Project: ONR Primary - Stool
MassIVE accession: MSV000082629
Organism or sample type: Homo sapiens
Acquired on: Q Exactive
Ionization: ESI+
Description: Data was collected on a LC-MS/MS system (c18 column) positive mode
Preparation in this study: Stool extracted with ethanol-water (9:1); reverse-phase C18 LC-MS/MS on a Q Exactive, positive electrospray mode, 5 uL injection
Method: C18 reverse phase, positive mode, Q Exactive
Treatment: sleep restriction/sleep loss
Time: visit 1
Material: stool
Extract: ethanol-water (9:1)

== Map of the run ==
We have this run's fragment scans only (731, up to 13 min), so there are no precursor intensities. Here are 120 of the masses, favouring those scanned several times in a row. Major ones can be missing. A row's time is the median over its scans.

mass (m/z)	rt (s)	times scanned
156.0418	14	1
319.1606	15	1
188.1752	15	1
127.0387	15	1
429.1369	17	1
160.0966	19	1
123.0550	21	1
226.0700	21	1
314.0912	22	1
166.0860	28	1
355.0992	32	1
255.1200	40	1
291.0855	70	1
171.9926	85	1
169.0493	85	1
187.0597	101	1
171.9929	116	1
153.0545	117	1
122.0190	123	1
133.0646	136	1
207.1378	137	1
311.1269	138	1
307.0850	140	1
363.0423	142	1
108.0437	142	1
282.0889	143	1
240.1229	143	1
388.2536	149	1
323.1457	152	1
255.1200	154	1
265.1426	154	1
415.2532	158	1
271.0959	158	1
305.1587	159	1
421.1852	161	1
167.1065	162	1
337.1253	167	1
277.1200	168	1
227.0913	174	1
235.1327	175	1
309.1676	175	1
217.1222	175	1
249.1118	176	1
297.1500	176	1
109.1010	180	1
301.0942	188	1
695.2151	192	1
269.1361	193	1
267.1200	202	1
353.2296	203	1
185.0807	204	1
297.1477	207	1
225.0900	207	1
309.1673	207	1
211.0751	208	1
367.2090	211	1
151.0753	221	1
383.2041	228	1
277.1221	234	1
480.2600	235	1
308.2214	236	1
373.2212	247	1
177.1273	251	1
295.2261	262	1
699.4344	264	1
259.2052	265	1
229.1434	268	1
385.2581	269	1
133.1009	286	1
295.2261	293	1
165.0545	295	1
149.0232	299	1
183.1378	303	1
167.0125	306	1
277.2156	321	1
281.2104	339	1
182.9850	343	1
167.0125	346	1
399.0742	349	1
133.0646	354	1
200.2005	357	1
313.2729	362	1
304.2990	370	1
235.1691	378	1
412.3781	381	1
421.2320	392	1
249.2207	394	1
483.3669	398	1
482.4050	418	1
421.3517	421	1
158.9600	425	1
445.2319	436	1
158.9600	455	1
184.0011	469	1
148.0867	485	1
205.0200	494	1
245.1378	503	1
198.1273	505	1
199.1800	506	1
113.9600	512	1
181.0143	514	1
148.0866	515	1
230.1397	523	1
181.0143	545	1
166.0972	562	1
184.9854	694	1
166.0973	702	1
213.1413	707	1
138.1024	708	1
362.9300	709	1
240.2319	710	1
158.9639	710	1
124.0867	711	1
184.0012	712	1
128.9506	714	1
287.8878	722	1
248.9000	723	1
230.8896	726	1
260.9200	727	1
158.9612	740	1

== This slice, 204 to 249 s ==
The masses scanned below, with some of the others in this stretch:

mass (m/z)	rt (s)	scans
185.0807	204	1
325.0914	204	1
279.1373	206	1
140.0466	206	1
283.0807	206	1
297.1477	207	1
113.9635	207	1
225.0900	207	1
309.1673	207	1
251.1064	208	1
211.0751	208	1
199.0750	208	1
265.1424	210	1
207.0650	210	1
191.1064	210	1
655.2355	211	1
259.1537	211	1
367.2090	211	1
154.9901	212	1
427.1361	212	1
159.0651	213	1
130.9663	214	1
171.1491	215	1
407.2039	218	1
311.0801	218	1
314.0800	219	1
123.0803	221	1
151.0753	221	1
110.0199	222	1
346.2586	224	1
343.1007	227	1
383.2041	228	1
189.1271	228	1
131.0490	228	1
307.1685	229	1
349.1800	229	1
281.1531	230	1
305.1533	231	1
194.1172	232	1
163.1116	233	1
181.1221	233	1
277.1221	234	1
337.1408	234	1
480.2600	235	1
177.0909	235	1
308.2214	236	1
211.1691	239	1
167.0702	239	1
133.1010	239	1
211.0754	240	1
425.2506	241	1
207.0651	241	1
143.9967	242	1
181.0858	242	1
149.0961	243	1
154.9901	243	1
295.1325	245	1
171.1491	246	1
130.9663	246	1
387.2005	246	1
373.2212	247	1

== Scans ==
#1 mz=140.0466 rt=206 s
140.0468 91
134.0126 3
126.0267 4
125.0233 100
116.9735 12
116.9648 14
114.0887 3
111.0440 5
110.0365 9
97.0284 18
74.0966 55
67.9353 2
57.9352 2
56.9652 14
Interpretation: Fragments with one fitting formula: 125.0233 C6H5O3+, 97.0284 C5H5O2+.

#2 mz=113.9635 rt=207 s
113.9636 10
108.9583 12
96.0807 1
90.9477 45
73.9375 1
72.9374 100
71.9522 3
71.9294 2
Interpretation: Likely iron adduct ion: FeC2H4NO+.

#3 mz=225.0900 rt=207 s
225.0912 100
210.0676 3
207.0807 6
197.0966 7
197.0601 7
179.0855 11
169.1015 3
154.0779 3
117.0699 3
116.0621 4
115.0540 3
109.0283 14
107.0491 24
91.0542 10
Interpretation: Ion formula C15H13O2+; adduct and structure open.

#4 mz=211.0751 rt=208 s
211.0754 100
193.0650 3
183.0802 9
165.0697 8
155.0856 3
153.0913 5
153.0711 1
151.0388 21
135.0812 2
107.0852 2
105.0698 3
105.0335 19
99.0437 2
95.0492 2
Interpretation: Losses from the precursor: H2O to 193.0650, CO to 183.0802, CH2O2 to 165.0697. Best ion formula, uncertain: C14H11O2+.
Possible structures (probability): 2-benzoylcyclohepta-2,4,6-trien-1-one, O=C(c1ccccc1)c1cccccc1=O as [M+H]+ (0.19); Benzil, O=C(C(=O)c1ccccc1)c1ccccc1 as [M+H]+ (0.07); 2-(1-phenylethenyl)cyclohexa-2,5-diene-1,4-dione, C=C(C1=CC(=O)C=CC1=O)c1ccccc1 as [M+H]+ (0.05); oxybenzone, COc1ccc(C(=O)c2ccccc2)c(O)c1 as [M+H-H2O]+ (0.04); not listed (0.65)

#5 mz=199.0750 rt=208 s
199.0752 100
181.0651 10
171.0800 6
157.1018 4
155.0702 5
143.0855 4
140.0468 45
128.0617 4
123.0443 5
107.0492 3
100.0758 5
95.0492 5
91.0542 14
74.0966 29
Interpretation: Losses from the precursor: H2O to 181.0651, CO to 171.0800. Best ion formula, uncertain: C13H11O2+. The call may need more than this one scan.

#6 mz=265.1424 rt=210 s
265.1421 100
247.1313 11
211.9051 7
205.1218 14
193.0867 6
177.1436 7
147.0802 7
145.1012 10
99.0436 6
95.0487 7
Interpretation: Losses from the precursor: H2O to 247.1313, C2H4O2 to 205.1218. Best ion formula, uncertain: C15H21O4+.

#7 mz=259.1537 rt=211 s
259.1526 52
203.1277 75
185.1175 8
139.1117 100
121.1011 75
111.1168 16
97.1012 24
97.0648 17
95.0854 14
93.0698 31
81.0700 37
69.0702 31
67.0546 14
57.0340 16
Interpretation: Losses from the precursor: C6H10O5 to 97.1012. Best ion formula, uncertain: C13H23O5+.
Possible structures for C13H22O5 [M+H]+ (probability): 10-(oxiran-2-ylmethoxy)-10-oxodecanoic acid, O=C(O)CCCCCCCCC(=O)OCC1CO1 (0.22); not listed (0.78)

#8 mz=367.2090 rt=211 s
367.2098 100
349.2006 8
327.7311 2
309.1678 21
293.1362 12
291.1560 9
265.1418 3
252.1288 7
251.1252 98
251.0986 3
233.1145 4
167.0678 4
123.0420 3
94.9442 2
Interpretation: C18H32NaO6+; most likely C18H32O6 as [M+Na]+. No structure assigned.

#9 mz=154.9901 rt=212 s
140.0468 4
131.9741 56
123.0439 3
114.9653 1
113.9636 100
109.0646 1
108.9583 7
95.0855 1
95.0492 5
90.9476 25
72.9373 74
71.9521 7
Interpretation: Likely inorganic or metal-containing ion.

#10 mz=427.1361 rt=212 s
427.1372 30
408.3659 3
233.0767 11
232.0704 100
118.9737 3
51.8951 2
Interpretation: Best ion formula, uncertain: C21H24NaO8+.
Possible structures for C21H24O8 [M+Na]+ (probability): COC(=O)CCc1ccc(OC(CO)C(=O)c2ccc(O)c(OC)c2)c(OC)c1 (in silico) (0.10); Nitidanin, COc1cc(C2Oc3cc(C=CCO)cc(OC)c3OC2CO)cc(OC)c1O (0.09); COc1cc(C(=O)C(CO)Oc2c(OC)cc(C=CCO)cc2OC)ccc1O (0.05); not listed (0.76)

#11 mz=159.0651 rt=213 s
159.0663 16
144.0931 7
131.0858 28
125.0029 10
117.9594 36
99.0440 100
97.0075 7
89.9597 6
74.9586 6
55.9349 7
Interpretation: Losses from the precursor: C2H4O2 to 99.0440. Best ion formula, uncertain: C7H11O4+.
Possible structures for C7H10O4 [M+H]+ (probability): 2-acetyloxyprop-2-enyl acetate, C=C(COC(C)=O)OC(C)=O (0.07); [(E)-3-acetyloxyprop-2-enyl] acetate, CC(=O)OC=CCOC(C)=O (0.06); not listed (0.87)

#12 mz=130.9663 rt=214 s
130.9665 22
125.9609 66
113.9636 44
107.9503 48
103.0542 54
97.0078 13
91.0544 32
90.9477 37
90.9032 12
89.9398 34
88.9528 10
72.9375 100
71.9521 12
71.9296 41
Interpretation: Likely inorganic or metal-containing ion.

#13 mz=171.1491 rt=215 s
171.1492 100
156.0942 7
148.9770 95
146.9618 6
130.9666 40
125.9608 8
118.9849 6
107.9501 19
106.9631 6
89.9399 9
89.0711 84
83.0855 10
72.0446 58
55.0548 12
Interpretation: Best ion formula, uncertain: C9H19N2O+.

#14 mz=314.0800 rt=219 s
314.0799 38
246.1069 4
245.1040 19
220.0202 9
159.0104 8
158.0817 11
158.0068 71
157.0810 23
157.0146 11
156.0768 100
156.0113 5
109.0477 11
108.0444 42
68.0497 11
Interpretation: Fragments with one fitting formula: 156.0768 C6H10N3O2+, 108.0444 C6H6NO+, 68.0497 C4H6N+.

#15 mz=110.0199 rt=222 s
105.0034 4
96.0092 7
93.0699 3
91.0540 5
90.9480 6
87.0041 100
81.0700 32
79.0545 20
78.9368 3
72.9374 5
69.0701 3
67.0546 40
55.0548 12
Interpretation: No confident match or formula.

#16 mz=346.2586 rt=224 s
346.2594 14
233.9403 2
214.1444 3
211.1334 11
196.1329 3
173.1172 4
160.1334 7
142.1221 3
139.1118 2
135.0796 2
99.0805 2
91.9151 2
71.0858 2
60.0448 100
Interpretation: Best ion formula, uncertain: C18H36NO5+. A better scan would help confirm this.

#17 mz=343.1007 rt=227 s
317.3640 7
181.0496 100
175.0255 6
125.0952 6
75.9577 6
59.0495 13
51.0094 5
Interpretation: Fragments with one fitting formula: 59.0495 C3H7O+. Formula candidates: C9H20N4O8P+ 0.25.

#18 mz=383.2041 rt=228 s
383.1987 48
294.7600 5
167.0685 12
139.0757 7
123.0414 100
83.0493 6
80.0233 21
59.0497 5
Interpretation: Best ion formula, uncertain: C18H32NaO7+. A better scan would help confirm this.
Possible structures for C18H32O7 [M+Na]+ (probability): Tributyl citrate, CCCCOC(=O)CC(O)(CC(=O)OCCCC)C(=O)OCCCC (0.27); not listed (0.73)

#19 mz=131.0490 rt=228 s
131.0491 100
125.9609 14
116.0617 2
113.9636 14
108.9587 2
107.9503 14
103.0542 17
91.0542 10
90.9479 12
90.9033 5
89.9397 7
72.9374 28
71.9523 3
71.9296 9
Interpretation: Losses from the precursor: CO to 103.0542. [M+H-H2O]+ of C9H8O2; best candidate, uncertain: Cinnamic acid, O=C(O)C=Cc1ccccc1.

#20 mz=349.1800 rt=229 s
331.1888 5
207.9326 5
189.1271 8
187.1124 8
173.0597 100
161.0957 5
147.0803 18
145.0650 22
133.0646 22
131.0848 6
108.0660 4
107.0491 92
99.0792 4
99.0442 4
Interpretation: Best ion formula, uncertain: C23H25O3+.

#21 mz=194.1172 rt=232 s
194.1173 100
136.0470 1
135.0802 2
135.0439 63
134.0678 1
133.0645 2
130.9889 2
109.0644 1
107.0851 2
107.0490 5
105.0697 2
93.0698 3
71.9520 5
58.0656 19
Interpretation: Losses from the precursor: C3H9N to 135.0439. C11H16NO2+; most likely C11H16NO2 as [M]+. No structure assigned.
Possible structures for C11H16NO2 [M]+ (probability): (4-carboxyphenyl)methyl-trimethylazanium, C[N+](C)(C)Cc1ccc(C(=O)O)cc1 (0.52); (3-carboxyphenyl)methyl-trimethylazanium, C[N+](C)(C)Cc1cccc(C(=O)O)c1 (0.06); not listed (0.42)

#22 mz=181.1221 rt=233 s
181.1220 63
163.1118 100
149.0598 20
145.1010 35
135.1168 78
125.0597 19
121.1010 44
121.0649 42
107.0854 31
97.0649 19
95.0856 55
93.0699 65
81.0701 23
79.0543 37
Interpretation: Losses from the precursor: H2O to 163.1118, 2 H2O to 145.1010, CH2O2 to 135.1168, C2H4O2 to 121.1010. Likely Dihydroactinidiolide, CC1(C)CCCC2(C)OC(=O)C=C12 (C11H16O2, [M+H]+). Likely class: Benzofurans.
Possible structures for C11H16O2 [M+H]+ (probability): Dihydroactinidiolide, CC1(C)CCCC2(C)OC(=O)C=C12 (0.79); not listed (0.21)

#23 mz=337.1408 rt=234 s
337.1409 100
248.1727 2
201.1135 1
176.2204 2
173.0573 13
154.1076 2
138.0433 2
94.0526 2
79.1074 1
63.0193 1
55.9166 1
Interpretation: C19H22NaO4+; most likely C19H22O4 as [M+Na]+. No structure assigned.
Possible structures for C19H22O4 [M+Na]+ (probability): Menadiol dibutyrate, CCCC(=O)Oc1cc(C)c(OC(=O)CCC)c2ccccc12 (0.39); not listed (0.61)

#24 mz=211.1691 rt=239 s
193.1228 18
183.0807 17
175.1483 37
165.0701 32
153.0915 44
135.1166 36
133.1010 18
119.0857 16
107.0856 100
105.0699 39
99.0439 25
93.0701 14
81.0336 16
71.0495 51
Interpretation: Losses from the precursor: 2 H2O to 175.1483. C13H23O2+; most likely C13H22O2 as [M+H]+. No structure assigned.
Possible structures for C13H22O2 [M+H]+ (probability): CC(=O)CCC=C(C)CCC(=O)C(C)C (in silico) (0.09); C=C1CCC(O)C(C)(C)C1CCC(C)=O (0.07); 4-(4-hydroxy-2,6,6-trimethylcyclohexen-1-yl)butan-2-one, CC(=O)CCC1=C(C)CC(O)CC1(C)C (0.04); not listed (0.80)

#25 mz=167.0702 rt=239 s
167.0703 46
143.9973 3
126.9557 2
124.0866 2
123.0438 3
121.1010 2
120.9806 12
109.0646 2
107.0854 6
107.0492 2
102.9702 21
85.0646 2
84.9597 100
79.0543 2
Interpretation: Ion formula C9H11O3+; adduct and structure open. A better scan would help confirm this. Some main peaks are unassigned, so the spectrum may be mixed.

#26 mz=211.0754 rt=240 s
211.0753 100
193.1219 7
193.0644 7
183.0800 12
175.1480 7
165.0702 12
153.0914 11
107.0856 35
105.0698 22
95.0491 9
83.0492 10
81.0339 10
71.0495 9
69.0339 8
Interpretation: Losses from the precursor: H2O to 193.0644, CO to 183.0800, CH2O2 to 165.0702. Best ion formula, uncertain: C14H11O2+.

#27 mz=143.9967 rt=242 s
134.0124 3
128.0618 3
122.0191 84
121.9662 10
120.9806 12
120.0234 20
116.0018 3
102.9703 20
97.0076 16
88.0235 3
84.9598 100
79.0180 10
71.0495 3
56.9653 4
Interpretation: Likely inorganic or metal-containing ion. A better scan would help confirm this.

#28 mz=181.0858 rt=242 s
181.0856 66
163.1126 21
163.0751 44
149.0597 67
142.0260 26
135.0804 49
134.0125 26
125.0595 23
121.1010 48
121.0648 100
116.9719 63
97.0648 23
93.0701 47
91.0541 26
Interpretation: Losses from the precursor: H2O to 163.0751, CH4O to 149.0597, CH2O2 to 135.0804, C2H4O2 to 121.0648. C10H13O3+; most likely C10H12O3 as [M+H]+. No structure assigned.
Possible structures (probability): 3-(3-Methoxyphenyl)propionic acid, COc1cccc(CCC(=O)O)c1 as [M+H]+ (0.07); methyl 4-oxo-3-prop-2-enylcyclopent-2-ene-1-carboxylate, C=CCC1=CC(C(=O)OC)CC1=O as [M+H]+ (0.04); COC1C=C(CO)C2COC(=O)CC12 as [M+H-H2O]+ (0.03); not listed (0.86)

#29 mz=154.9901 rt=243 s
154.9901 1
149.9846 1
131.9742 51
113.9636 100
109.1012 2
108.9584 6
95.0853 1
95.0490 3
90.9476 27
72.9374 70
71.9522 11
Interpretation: Likely inorganic or metal-containing ion.

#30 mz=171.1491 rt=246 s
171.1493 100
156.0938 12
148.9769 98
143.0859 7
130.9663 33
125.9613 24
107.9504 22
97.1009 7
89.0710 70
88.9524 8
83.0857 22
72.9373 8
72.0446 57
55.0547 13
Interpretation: Best ion formula, uncertain: C9H19N2O+.

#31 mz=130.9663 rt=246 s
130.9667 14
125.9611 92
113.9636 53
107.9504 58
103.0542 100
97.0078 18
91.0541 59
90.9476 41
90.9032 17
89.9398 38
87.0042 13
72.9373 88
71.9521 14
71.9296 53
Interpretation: Likely inorganic or metal-containing ion.

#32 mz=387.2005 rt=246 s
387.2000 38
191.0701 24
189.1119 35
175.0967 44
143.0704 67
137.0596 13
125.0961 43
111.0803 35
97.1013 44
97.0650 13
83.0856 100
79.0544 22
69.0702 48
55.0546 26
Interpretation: C19H31O8+; most likely C19H30O8 as [M+H]+. No structure assigned.

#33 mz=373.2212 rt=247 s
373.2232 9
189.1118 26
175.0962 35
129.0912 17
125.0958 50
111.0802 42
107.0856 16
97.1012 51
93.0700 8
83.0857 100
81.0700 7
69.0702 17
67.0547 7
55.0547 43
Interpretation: Best ion formula, uncertain: C19H33O7+.

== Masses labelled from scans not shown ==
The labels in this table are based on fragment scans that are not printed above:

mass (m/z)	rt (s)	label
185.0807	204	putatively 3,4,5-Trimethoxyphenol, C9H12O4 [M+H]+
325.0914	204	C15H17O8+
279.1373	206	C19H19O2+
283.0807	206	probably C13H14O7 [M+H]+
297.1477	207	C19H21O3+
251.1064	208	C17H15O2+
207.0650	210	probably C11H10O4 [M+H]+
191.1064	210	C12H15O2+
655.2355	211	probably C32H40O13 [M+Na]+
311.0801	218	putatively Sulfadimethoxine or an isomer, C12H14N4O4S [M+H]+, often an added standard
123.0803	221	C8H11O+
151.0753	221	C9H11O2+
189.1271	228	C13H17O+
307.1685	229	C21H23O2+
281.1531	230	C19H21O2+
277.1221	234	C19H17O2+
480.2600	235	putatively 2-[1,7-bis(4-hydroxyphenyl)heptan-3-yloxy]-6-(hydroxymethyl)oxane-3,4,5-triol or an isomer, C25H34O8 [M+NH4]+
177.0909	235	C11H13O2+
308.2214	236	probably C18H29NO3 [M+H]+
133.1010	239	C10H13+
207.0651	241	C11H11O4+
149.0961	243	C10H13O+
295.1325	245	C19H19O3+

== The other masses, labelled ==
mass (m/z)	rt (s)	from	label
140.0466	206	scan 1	unlabelled
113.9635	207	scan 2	probably an iron adduct ion
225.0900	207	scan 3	C15H13O2+
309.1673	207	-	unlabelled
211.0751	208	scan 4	tentatively C14H11O2+
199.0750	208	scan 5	tentatively C13H11O2+
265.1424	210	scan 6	tentatively C15H21O4+
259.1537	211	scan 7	tentatively C13H23O5+
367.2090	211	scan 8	probably C18H32O6 [M+Na]+
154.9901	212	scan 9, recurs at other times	probably an inorganic or metal-containing ion (perhaps background, or a peak's tail)
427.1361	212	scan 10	tentatively C21H24NaO8+
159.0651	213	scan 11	tentatively C7H11O4+
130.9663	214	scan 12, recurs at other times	probably an inorganic or metal-containing ion (perhaps background, or a peak's tail)
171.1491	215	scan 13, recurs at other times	tentatively C9H19N2O+ (perhaps background, or a peak's tail)
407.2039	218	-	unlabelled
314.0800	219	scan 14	unlabelled
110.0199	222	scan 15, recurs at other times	unlabelled (perhaps background, or a peak's tail)
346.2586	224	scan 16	tentatively C18H36NO5+
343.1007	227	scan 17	unlabelled
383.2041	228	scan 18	tentatively C18H32NaO7+
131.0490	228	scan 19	tentatively Cinnamic acid, C9H8O2 [M+H-H2O]+
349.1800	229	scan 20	tentatively C23H25O3+
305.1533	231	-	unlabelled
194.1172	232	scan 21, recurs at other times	probably C11H16NO2 [M]+ (perhaps background, or a peak's tail)
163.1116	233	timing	probably [M+H-H2O]+ of the molecule that gives 181.1221 (likely Dihydroactinidiolide)
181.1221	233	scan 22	likely Dihydroactinidiolide, C11H16O2 [M+H]+
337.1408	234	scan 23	probably C19H22O4 [M+Na]+
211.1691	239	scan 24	probably C13H22O2 [M+H]+
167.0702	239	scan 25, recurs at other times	probably C9H11O3+ (the spectrum may be mixed) (perhaps background, or a peak's tail)
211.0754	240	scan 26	tentatively C14H11O2+
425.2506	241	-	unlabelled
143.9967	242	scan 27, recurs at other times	probably an inorganic or metal-containing ion (perhaps background, or a peak's tail)
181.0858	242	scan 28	probably C10H12O3 [M+H]+
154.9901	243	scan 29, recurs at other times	probably an inorganic or metal-containing ion (perhaps background, or a peak's tail)
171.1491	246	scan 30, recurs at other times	tentatively C9H19N2O+ (perhaps background, or a peak's tail)
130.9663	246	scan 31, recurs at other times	probably an inorganic or metal-containing ion (perhaps background, or a peak's tail)
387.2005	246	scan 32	probably C19H30O8 [M+H]+
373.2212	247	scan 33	tentatively C19H33O7+

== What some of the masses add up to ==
- At 233 s, 2 masses probably come from one molecule, likely Dihydroactinidiolide (C11H16O2): 181.1221 [M+H]+ and 163.1116 [M+H-H2O]+.